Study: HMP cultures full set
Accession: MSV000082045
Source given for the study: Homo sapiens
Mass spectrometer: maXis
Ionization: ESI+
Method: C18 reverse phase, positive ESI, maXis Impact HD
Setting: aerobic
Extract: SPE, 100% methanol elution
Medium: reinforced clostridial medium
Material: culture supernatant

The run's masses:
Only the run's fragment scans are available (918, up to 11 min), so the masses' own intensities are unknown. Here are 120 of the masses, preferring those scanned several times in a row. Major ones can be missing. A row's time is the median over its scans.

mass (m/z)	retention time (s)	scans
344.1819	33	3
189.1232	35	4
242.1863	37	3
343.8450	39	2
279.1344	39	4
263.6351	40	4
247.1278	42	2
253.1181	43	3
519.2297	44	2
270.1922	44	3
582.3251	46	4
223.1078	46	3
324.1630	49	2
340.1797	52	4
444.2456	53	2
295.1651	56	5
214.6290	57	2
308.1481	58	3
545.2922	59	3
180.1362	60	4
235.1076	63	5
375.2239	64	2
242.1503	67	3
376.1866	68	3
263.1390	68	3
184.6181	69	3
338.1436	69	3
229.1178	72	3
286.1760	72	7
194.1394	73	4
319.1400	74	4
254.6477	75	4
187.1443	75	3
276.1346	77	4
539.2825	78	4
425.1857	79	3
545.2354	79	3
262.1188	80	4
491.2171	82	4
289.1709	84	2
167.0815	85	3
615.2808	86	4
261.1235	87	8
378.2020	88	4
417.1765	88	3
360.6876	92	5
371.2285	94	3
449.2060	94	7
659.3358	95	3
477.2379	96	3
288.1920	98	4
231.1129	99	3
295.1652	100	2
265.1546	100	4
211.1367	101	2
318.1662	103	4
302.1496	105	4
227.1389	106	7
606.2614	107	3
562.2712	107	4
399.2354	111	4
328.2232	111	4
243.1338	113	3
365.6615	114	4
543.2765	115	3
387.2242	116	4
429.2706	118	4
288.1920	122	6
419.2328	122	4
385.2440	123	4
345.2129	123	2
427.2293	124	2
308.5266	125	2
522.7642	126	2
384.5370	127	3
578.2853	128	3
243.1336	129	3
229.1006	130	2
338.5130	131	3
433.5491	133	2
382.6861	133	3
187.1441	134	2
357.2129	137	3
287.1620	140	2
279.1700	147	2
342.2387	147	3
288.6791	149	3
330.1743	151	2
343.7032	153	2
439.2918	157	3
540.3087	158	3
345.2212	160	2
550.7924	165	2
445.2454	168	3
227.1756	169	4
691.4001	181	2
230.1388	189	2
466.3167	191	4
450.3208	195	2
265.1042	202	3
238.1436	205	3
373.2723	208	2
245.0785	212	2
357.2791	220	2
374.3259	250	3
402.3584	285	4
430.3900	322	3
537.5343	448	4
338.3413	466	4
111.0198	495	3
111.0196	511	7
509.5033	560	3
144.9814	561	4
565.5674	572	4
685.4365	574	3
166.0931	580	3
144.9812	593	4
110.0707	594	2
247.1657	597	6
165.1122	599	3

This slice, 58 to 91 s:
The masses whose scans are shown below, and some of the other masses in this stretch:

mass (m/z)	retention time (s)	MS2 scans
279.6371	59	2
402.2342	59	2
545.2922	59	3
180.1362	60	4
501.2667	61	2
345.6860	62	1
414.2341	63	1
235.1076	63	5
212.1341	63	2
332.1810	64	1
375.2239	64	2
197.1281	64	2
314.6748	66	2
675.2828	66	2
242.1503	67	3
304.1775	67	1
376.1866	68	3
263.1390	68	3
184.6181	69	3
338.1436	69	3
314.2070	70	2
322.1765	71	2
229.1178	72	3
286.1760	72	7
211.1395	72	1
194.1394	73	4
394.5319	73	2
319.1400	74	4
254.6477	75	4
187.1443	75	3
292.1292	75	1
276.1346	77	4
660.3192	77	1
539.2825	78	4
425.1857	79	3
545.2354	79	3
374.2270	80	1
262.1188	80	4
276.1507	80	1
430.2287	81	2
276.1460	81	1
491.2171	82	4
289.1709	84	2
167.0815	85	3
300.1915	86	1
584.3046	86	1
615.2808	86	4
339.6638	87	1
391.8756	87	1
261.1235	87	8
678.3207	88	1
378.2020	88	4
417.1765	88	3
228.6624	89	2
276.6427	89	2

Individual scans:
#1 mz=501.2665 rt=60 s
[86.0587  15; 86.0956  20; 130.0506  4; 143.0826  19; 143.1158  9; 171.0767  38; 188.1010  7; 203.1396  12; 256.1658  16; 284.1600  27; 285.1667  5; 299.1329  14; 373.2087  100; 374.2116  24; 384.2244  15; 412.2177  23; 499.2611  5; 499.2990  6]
C21H37N6O8+; most likely C21H36N6O8 as [M+H]+. No structure assigned. Estimated probability 0.79.
Fragment ions:
- 86.0587 C4H8NO+
- 86.0956 C5H12N+
- 130.0506 C5H8NO3+
- 171.0767 C7H11N2O3+
- 203.1396 C9H19N2O3+
- 284.1600 C13H22N3O4+
- 299.1329 C12H19N4O5+
- 373.2087 C16H29N4O6+
- 384.2244 C17H30N5O5+
- 412.2177 C18H30N5O6+ (C3H7NO2 lost)

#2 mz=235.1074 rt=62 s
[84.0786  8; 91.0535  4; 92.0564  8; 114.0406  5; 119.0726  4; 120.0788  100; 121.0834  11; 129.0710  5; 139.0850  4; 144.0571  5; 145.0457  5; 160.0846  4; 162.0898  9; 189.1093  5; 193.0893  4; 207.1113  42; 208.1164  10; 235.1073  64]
C12H15N2O3+; most likely C12H14N2O3 as [M+H]+. No structure assigned.

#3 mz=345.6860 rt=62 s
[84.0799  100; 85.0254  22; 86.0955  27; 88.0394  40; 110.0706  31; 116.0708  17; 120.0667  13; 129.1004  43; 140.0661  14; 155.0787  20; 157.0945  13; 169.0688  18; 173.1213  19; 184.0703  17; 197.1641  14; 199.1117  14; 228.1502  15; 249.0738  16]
Low-mass fragments fit 116.0708 C5H10NO2+, 88.0394 C3H6NO2+, 86.0955 C5H12N+, 84.0799 C5H10N+. Often a marker: 84.0799 (lysine or pipecolate immonium); isomers are possible. No formula scored well. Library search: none.

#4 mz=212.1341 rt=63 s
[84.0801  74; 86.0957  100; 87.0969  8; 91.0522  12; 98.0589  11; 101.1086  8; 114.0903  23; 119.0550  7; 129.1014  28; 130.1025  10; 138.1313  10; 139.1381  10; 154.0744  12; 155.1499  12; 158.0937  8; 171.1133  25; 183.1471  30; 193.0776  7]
No formula scored well. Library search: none.

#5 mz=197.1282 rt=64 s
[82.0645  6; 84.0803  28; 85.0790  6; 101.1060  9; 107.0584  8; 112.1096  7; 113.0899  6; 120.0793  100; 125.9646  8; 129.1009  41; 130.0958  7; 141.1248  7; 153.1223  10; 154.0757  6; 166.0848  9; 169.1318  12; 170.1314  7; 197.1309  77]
Neutral losses: CO to 169.1318. Low-mass fragments fit 101.1060 C5H13N2+, 84.0803 C5H10N+, 82.0645 C5H8N+. Often a marker: 84.0803 (lysine or pipecolate immonium); isomers are possible. Ranked ion formulas (unconfirmed): C10H17N2O2+ 0.40. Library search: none.

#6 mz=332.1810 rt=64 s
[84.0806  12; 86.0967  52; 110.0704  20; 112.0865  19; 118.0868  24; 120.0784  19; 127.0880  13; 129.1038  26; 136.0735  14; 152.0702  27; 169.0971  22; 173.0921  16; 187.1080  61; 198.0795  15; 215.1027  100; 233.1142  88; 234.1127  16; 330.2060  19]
Ion formula probably C14H26N3O6+. Estimated probability 0.82.
Fragment ions:
- 84.0806 C5H10N+
- 86.0967 C5H12N+
- 110.0704 C5H8N3+
- 112.0865 C5H10N3+
- 118.0868 C5H12NO2+
- 152.0702 C8H10NO2+
- 169.0971 C8H13N2O2+
- 173.0921 C7H13N2O3+
- 187.1080 C8H15N2O3+
- 198.0795 C12H10N2O+•
- 215.1027 C9H15N2O4+
- 234.1127 C13H16NO3+
Possible structures for C14H25N3O6 [M+H]+ (probability):
- Asp-Val-Val, CC(C)C(NC(=O)C(NC(=O)C(N)CC(=O)O)C(C)C)C(=O)O 0.09
- Val-Asp-Val, CC(C)C(N)C(=O)NC(CC(=O)O)C(=O)NC(C(=O)O)C(C)C 0.06
- none of these 0.85

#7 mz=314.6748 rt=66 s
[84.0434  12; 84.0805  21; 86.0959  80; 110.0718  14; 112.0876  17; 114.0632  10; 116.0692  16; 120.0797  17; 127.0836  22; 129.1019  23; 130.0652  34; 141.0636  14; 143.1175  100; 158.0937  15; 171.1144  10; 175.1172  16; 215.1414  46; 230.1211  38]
Low-mass fragments fit 86.0959 C5H12N+, 84.0805 C5H10N+. Often a marker: 86.0959 (leucine or isoleucine immonium), 84.0805 (lysine or pipecolate immonium); isomers are possible. No formula scored well. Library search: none.

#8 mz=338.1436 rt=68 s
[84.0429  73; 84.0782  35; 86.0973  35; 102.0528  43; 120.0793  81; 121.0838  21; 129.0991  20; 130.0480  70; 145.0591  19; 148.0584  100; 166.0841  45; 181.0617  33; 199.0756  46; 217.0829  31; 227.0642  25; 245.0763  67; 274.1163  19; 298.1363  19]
Low-mass fragments fit 145.0591 C5H9N2O3+, 86.0973 C5H12N+. Often a marker: 86.0973 (leucine or isoleucine immonium); isomers are possible. No formula scored well. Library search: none.

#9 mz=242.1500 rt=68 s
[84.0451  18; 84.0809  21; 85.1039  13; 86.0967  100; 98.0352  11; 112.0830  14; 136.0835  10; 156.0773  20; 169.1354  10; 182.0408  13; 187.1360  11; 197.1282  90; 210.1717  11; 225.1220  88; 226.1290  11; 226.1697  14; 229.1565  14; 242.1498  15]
C11H20N3O3+; most likely C11H19N3O3 as [M+H]+. No structure assigned. Estimated probability 0.79.
Fragment ions:
- 84.0451 C4H6NO+
- 84.0809 C5H10N+
- 86.0967 C5H12N+
- 98.0352 C3H4N3O+
- 197.1282 C10H17N2O2+ (CH3NO lost)
- 225.1220 C11H17N2O3+ (NH3 lost)
- 226.1290 C11H18N2O3+•
- 242.1498 C11H20N3O3+ (precursor)
Possible structures for C11H19N3O3 [M+H]+ (probability):
- CC(C)CC1NC(=O)C(CCC(N)=O)NC1=O 0.14
- CC(C)CC(N)C(=O)N1CC(=O)NC(=O)C1C 0.03
- none of these 0.83

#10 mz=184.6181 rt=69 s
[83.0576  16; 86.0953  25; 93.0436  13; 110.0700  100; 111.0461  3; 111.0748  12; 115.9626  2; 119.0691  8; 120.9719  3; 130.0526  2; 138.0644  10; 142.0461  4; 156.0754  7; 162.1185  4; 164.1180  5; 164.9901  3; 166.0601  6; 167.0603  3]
No formula scored well. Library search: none.

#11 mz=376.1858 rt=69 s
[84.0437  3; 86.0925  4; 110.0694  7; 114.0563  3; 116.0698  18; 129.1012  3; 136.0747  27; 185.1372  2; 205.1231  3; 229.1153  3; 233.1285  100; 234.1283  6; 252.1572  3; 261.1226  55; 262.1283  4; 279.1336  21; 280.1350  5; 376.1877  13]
[M+H]+ of C19H25N3O5; probably Pro-Tyr-Pro, O=C(NC(Cc1ccc(O)cc1)C(=O)N1CCCC1C(=O)O)C1CCCN1 or a near isomer. Estimated probability 0.72.
Fragment ions:
- 116.0698 C5H10NO2+
- 136.0747 C8H10NO+
- 233.1285 C13H17N2O2+
- 234.1283 C17H16N+
- 261.1226 C14H17N2O3+
- 279.1336 C14H19N2O4+ (C5H7NO lost)
- 376.1877 C19H26N3O5+ (precursor)

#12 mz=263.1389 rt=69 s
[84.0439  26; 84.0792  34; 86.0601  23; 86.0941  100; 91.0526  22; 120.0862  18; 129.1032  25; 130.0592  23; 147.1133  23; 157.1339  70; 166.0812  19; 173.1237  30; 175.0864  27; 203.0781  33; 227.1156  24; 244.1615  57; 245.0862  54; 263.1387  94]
Ion formula probably C14H19N2O3+. A better scan would help confirm this. Some main peaks are unassigned, so the spectrum may be mixed.

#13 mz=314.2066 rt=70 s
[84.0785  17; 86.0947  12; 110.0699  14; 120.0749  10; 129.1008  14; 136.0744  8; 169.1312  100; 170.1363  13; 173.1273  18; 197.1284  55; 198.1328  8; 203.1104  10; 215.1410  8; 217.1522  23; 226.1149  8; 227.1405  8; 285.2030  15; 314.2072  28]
Ion formula probably C15H28N3O4+.

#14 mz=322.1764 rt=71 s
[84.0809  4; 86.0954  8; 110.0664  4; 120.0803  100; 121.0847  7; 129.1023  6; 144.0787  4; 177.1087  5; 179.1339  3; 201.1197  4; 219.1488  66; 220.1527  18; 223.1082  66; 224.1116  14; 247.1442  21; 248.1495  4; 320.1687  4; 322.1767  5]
[M+H]+ of C16H23N3O4; probably Val-Phe-Gly, CC(C)C(N)C(=O)NC(Cc1ccccc1)C(=O)NCC(=O)O or a near isomer. Estimated probability 0.76. Likely class: Polypeptides.
Fragment ions:
- 86.0954 C5H12N+
- 219.1488 C13H19N2O+
- 223.1082 C11H15N2O3+ (C5H9NO lost)
- 247.1442 C14H19N2O2+ (C2H5NO2 lost)
- 322.1767 C16H24N3O4+ (precursor)

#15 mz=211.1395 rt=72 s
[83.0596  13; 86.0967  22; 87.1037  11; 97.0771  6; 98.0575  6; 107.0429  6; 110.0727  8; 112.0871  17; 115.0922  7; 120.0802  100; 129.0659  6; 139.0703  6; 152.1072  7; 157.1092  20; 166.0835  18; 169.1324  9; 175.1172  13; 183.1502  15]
Neutral losses: 2 H2O to 175.1172. No formula scored well. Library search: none.

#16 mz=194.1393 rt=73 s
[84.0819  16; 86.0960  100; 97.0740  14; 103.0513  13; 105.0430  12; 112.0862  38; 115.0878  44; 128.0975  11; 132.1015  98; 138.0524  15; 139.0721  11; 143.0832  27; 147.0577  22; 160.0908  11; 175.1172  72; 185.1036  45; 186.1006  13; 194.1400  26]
Ion formula probably C8H20NO4+. A better scan would help confirm this. Some main peaks are unassigned, so the spectrum may be mixed.

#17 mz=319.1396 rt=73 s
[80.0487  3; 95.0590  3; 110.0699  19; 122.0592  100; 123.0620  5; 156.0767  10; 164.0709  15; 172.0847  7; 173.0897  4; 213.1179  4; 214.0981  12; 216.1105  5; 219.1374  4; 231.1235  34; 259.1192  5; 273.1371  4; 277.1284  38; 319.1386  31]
C15H19N4O4+; most likely C15H18N4O4 as [M+H]+. No structure assigned. Estimated probability 0.90. Likely class: Carboxylic acids and derivatives.
Fragment ions:
- 110.0699 C5H8N3+
- 122.0592 C7H8NO+
- 156.0767 C6H10N3O2+
- 164.0709 C9H10NO2+
- 231.1235 C12H15N4O+ (C3H4O3 lost)
- 277.1284 C13H17N4O3+ (C2H2O lost)
- 319.1386 C15H19N4O4+ (precursor)
Possible structures for C15H18N4O4 [M+H]+ (probability):
- CC(=O)c1cccn1CCC(=O)NC(Cc1cnc[nH]1)C(=O)O (in silico) 0.17
- none of these 0.83

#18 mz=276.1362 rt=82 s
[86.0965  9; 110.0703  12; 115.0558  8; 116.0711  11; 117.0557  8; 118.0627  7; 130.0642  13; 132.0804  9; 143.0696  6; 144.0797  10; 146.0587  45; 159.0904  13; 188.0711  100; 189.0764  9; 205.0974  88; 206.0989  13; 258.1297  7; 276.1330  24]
C14H18N3O3+; most likely C14H17N3O3 as [M+H]+. No structure assigned. A better scan would help confirm this. Estimated probability 0.81.
Fragment ions:
- 86.0965 C5H12N+
- 110.0703 C5H8N3+
- 116.0711 C5H10NO2+
- 130.0642 C9H8N+
- 132.0804 C9H10N+
- 143.0696 C7H11O3+
- 144.0797 C10H10N+
- 146.0587 C9H8NO+
- 159.0904 C10H11N2+
- 188.0711 C11H10NO2+ (C3H8N2O lost)
- 205.0974 C11H13N2O2+ (C3H5NO lost)
- 276.1330 C14H18N3O3+ (precursor)
Possible structures for C14H17N3O3 [M+H]+ (probability):
- Alanyl-tryptophan, CC(N)C(=O)NC(Cc1c[nH]c2ccccc12)C(=O)O 0.50
- CNCC(=O)NC(Cc1c[nH]c2ccccc12)C(=O)O 0.05
- CC(N)C(=O)NC(Cc1cc2ccccc2[nH]1)C(=O)O 0.04
- none of these 0.41

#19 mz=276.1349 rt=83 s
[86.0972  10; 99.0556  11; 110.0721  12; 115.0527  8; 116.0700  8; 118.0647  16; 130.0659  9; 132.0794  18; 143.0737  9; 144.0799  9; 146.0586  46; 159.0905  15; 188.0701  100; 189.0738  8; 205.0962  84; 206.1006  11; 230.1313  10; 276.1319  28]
[M+H]+ of C14H17N3O3; probably Alanyl-tryptophan, CC(N)C(=O)NC(Cc1c[nH]c2ccccc12)C(=O)O or a near isomer. Estimated probability 0.71. Likely class: Carboxylic acids and derivatives.
Fragment ions:
- 86.0972 C5H12N+
- 99.0556 C4H7N2O+
- 115.0527 C9H7+
- 116.0700 C5H10NO2+
- 118.0647 C8H8N+
- 130.0659 C9H8N+
- 132.0794 C9H10N+
- 144.0799 C10H10N+
- 146.0586 C9H8NO+
- 159.0905 C10H11N2+
- 188.0701 C11H10NO2+ (C3H8N2O lost)
- 205.0962 C11H13N2O2+ (C3H5NO lost)
- 276.1319 C14H18N3O3+ (precursor)

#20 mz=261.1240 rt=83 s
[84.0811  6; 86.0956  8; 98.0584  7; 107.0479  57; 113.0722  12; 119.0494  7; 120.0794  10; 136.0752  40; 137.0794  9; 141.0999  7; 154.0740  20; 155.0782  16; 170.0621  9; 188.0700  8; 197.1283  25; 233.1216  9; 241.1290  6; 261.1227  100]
[M+H]+ of C14H16N2O3; probably cyclo(tyrosyl-prolyl), O=C1NC(Cc2ccc(O)cc2)C(=O)N2CCCC12 or a near isomer. Estimated probability 0.86. Likely class: Carboxylic acids and derivatives.
Fragment ions:
- 84.0811 C5H10N+
- 86.0956 C5H12N+
- 107.0479 C7H7O+
- 119.0494 C8H7O+
- 136.0752 C8H10NO+
- 154.0740 C7H10N2O2+•
- 188.0700 C11H10NO2+ (C3H7NO lost)
- 261.1227 C14H17N2O3+ (precursor)

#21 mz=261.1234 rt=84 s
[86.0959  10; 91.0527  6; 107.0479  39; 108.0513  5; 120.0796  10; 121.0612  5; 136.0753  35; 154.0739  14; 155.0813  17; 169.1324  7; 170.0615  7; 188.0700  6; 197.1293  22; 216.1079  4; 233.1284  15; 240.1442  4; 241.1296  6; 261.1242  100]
Tentatively cyclo(tyrosyl-prolyl), O=C1NC(Cc2ccc(O)cc2)C(=O)N2CCCC12 or a related isomer (C14H16N2O3, [M+H]+). Estimated probability 0.58.
Fragment ions:
- 86.0959 C5H12N+
- 91.0527 C7H7+
- 107.0479 C7H7O+
- 121.0612 C3H9N2O3+
- 136.0753 C8H10NO+
- 154.0739 C7H10N2O2+•
- 155.0813 C7H11N2O2+
- 188.0700 C11H10NO2+ (C3H7NO lost)
- 233.1284 C13H17N2O2+ (CO lost)
- 261.1242 C14H17N2O3+ (precursor)

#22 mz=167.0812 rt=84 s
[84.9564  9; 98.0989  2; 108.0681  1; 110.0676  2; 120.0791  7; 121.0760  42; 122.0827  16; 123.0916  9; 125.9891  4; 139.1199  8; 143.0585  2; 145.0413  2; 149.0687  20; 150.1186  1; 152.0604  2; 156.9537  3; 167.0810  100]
C8H11N2O2+; most likely C8H10N2O2 as [M+H]+. No structure assigned. A better scan would help confirm this. Estimated probability 0.79.
Fragment ions:
- 121.0760 C7H9N2+ (CH2O2 lost)
- 122.0827 C7H10N2+•
- 123.0916 C7H11N2+ (CO2 lost)
- 167.0810 C8H11N2O2+ (precursor)

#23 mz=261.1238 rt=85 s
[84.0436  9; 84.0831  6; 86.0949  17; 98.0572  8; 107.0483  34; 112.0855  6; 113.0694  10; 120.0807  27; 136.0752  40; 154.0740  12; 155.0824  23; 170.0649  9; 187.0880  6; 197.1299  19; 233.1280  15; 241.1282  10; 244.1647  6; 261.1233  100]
Tentatively cyclo(tyrosyl-prolyl), O=C1NC(Cc2ccc(O)cc2)C(=O)N2CCCC12 or a related isomer (C14H16N2O3, [M+H]+). Estimated probability 0.57. Likely class: Carboxylic acids and derivatives.
Fragment ions:
- 84.0436 C4H6NO+
- 86.0949 C5H12N+
- 107.0483 C7H7O+
- 113.0694 C5H9N2O+
- 136.0752 C8H10NO+
- 154.0740 C7H10N2O2+•
- 233.1280 C13H17N2O2+ (CO lost)
- 261.1233 C14H17N2O3+ (precursor)

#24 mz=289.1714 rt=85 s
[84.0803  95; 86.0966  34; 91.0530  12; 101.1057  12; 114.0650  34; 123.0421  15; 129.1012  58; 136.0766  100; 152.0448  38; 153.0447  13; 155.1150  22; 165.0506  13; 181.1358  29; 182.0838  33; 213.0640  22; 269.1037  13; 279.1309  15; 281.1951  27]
Low-mass fragments fit 114.0650 C4H8N3O+, 101.1057 C5H13N2+, 86.0966 C5H12N+, 84.0803 C5H10N+. Often a marker: 86.0966 (leucine or isoleucine immonium), 84.0803 (lysine or pipecolate immonium); isomers are possible. No formula scored well. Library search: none.

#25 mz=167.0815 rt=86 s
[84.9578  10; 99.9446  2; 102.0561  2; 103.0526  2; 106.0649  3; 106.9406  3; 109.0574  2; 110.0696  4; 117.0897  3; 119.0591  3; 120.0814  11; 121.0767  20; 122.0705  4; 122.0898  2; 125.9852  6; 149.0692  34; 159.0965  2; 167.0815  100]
C8H11N2O2+; most likely C8H10N2O2 as [M+H]+. No structure assigned. Estimated probability 0.79.
Fragment ions:
- 106.0649 C7H8N+ (CH3NO2 lost)
- 119.0591 C7H7N2+ (CH4O2 lost)
- 121.0767 C7H9N2+ (CH2O2 lost)
- 149.0692 C8H9N2O+ (H2O lost)
- 167.0815 C8H11N2O2+ (precursor)

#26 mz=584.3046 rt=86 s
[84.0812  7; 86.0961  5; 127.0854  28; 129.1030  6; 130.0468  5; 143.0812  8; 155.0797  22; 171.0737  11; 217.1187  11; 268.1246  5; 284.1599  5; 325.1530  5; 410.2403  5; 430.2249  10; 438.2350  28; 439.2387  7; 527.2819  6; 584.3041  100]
C25H42N7O9+; most likely C25H41N7O9 as [M+H]+. No structure assigned. Estimated probability 0.94.
Fragment ions:
- 84.0812 C5H10N+
- 86.0961 C5H12N+
- 127.0854 C6H11N2O+
- 143.0812 C6H11N2O2+
- 155.0797 C5H9N5O+•
- 171.0737 C5H9N5O2+•
- 268.1246 C7H18N5O6+
- 325.1530 C16H23NO6+•
- 438.2350 C20H32N5O6+
- 527.2819 C23H39N6O8+ (C2H3NO lost)
- 584.3041 C25H42N7O9+ (precursor)

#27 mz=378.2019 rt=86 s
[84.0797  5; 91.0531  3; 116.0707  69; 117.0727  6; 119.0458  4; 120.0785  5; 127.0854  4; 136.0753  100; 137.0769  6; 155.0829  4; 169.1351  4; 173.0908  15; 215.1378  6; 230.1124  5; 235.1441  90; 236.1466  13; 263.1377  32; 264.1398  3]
Tentatively Tyr-Val-Pro, CC(C)C(NC(=O)C(N)Cc1ccc(O)cc1)C(=O)N1CCCC1C(=O)O or a related isomer (C19H27N3O5, [M+H]+). Estimated probability 0.69. Likely class: Carboxylic acids and derivatives.
Fragment ions:
- 84.0797 C5H10N+
- 116.0707 C5H10NO2+
- 127.0854 C6H11N2O+
- 136.0753 C8H10NO+
- 173.0908 C7H13N2O3+
- 215.1378 C10H19N2O3+
- 230.1124 C9H16N3O4+
- 235.1441 C13H19N2O2+
- 263.1377 C14H19N2O3+

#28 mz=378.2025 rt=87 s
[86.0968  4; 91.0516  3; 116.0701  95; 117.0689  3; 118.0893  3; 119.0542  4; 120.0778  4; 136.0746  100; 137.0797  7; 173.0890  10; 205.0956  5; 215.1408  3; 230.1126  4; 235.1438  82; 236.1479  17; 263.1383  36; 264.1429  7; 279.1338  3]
C19H28N3O5+; most likely C19H27N3O5 as [M+H]+. No structure assigned. Estimated probability 0.94. Likely class: Carboxylic acids and derivatives.
Fragment ions:
- 86.0968 C5H12N+
- 116.0701 C5H10NO2+
- 136.0746 C8H10NO+
- 205.0956 C11H13N2O2+
- 235.1438 C13H19N2O2+
- 263.1383 C14H19N2O3+
Possible structures for C19H27N3O5 [M+H]+ (probability):
- Val-Tyr-Pro, CC(C)C(N)C(=O)NC(Cc1ccc(O)cc1)C(=O)N1CCCC1C(=O)O 0.27
- Tyr-Val-Pro, CC(C)C(NC(=O)C(N)Cc1ccc(O)cc1)C(=O)N1CCCC1C(=O)O 0.20
- none of these 0.53

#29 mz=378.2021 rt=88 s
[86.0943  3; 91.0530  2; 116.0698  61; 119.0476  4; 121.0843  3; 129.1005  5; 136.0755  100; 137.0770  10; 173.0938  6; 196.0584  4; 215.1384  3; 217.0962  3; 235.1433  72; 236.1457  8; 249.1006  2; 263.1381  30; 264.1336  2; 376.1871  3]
C19H28N3O5+; most likely C19H27N3O5 as [M+H]+. No structure assigned. Estimated probability 0.95. Likely class: Carboxylic acids and derivatives.
Fragment ions:
- 116.0698 C5H10NO2+
- 136.0755 C8H10NO+
- 235.1433 C13H19N2O2+
- 263.1381 C14H19N2O3+
Possible structures for C19H27N3O5 [M+H]+ (probability):
- Val-Tyr-Pro, CC(C)C(N)C(=O)NC(Cc1ccc(O)cc1)C(=O)N1CCCC1C(=O)O 0.27
- Tyr-Val-Pro, CC(C)C(NC(=O)C(N)Cc1ccc(O)cc1)C(=O)N1CCCC1C(=O)O 0.20
- none of these 0.53

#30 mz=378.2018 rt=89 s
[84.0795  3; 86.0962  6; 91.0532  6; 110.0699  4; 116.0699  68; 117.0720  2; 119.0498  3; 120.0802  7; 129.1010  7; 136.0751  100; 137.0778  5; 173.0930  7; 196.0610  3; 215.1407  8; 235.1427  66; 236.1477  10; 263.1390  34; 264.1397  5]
Tentatively Tyr-Val-Pro, CC(C)C(NC(=O)C(N)Cc1ccc(O)cc1)C(=O)N1CCCC1C(=O)O or a related isomer (C19H27N3O5, [M+H]+). Estimated probability 0.69. Likely class: Carboxylic acids and derivatives.
Fragment ions:
- 86.0962 C5H12N+
- 91.0532 C7H7+
- 110.0699 C5H8N3+
- 116.0699 C5H10NO2+
- 136.0751 C8H10NO+
- 235.1427 C13H19N2O2+
- 263.1390 C14H19N2O3+

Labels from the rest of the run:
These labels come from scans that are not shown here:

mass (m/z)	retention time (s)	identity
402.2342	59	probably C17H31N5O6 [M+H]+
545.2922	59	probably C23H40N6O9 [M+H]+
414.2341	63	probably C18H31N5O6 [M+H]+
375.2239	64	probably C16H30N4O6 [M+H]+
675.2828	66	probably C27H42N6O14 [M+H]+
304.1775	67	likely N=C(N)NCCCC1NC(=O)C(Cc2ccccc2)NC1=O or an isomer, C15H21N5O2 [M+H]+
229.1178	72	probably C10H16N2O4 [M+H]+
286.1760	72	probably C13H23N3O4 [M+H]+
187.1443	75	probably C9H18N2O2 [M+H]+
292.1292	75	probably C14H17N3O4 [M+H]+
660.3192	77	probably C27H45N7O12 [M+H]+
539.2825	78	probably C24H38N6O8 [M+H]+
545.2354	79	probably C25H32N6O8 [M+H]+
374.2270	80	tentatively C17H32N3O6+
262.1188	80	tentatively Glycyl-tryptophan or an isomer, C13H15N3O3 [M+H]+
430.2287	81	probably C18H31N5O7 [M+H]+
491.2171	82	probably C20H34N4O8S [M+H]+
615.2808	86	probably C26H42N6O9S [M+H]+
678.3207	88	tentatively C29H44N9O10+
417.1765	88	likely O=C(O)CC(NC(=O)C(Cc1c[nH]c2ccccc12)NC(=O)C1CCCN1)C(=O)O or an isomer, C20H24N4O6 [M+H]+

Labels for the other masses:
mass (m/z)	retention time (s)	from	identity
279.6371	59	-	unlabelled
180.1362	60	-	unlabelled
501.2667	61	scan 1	probably C21H36N6O8 [M+H]+
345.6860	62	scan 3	unlabelled
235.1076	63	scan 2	probably C12H14N2O3 [M+H]+
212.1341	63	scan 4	unlabelled
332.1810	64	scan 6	tentatively C14H26N3O6+
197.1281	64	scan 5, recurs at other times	unlabelled (perhaps background, or a peak's tail)
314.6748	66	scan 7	unlabelled
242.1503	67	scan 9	probably C11H19N3O3 [M+H]+
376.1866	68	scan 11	likely Pro-Tyr-Pro or an isomer, C19H25N3O5 [M+H]+
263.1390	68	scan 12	tentatively C14H19N2O3+ (the spectrum may be mixed)
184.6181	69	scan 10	unlabelled
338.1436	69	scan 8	unlabelled
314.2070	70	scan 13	tentatively C15H28N3O4+
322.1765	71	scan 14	likely Val-Phe-Gly or an isomer, C16H23N3O4 [M+H]+
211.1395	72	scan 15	unlabelled
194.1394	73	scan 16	tentatively C8H20NO4+ (the spectrum may be mixed)
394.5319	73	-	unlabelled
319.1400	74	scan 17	probably C15H18N4O4 [M+H]+
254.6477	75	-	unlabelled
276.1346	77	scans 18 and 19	likely Alanyl-tryptophan or an isomer, C14H17N3O3 [M+H]+
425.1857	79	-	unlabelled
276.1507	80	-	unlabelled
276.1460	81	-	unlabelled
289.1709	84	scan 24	unlabelled
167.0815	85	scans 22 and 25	probably C8H10N2O2 [M+H]+
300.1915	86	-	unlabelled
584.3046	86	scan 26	probably C25H41N7O9 [M+H]+
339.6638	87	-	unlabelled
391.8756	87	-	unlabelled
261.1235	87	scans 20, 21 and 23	likely cyclo(tyrosyl-prolyl) or an isomer, C14H16N2O3 [M+H]+
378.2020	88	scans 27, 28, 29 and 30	tentatively Tyr-Val-Pro or an isomer, C19H27N3O5 [M+H]+
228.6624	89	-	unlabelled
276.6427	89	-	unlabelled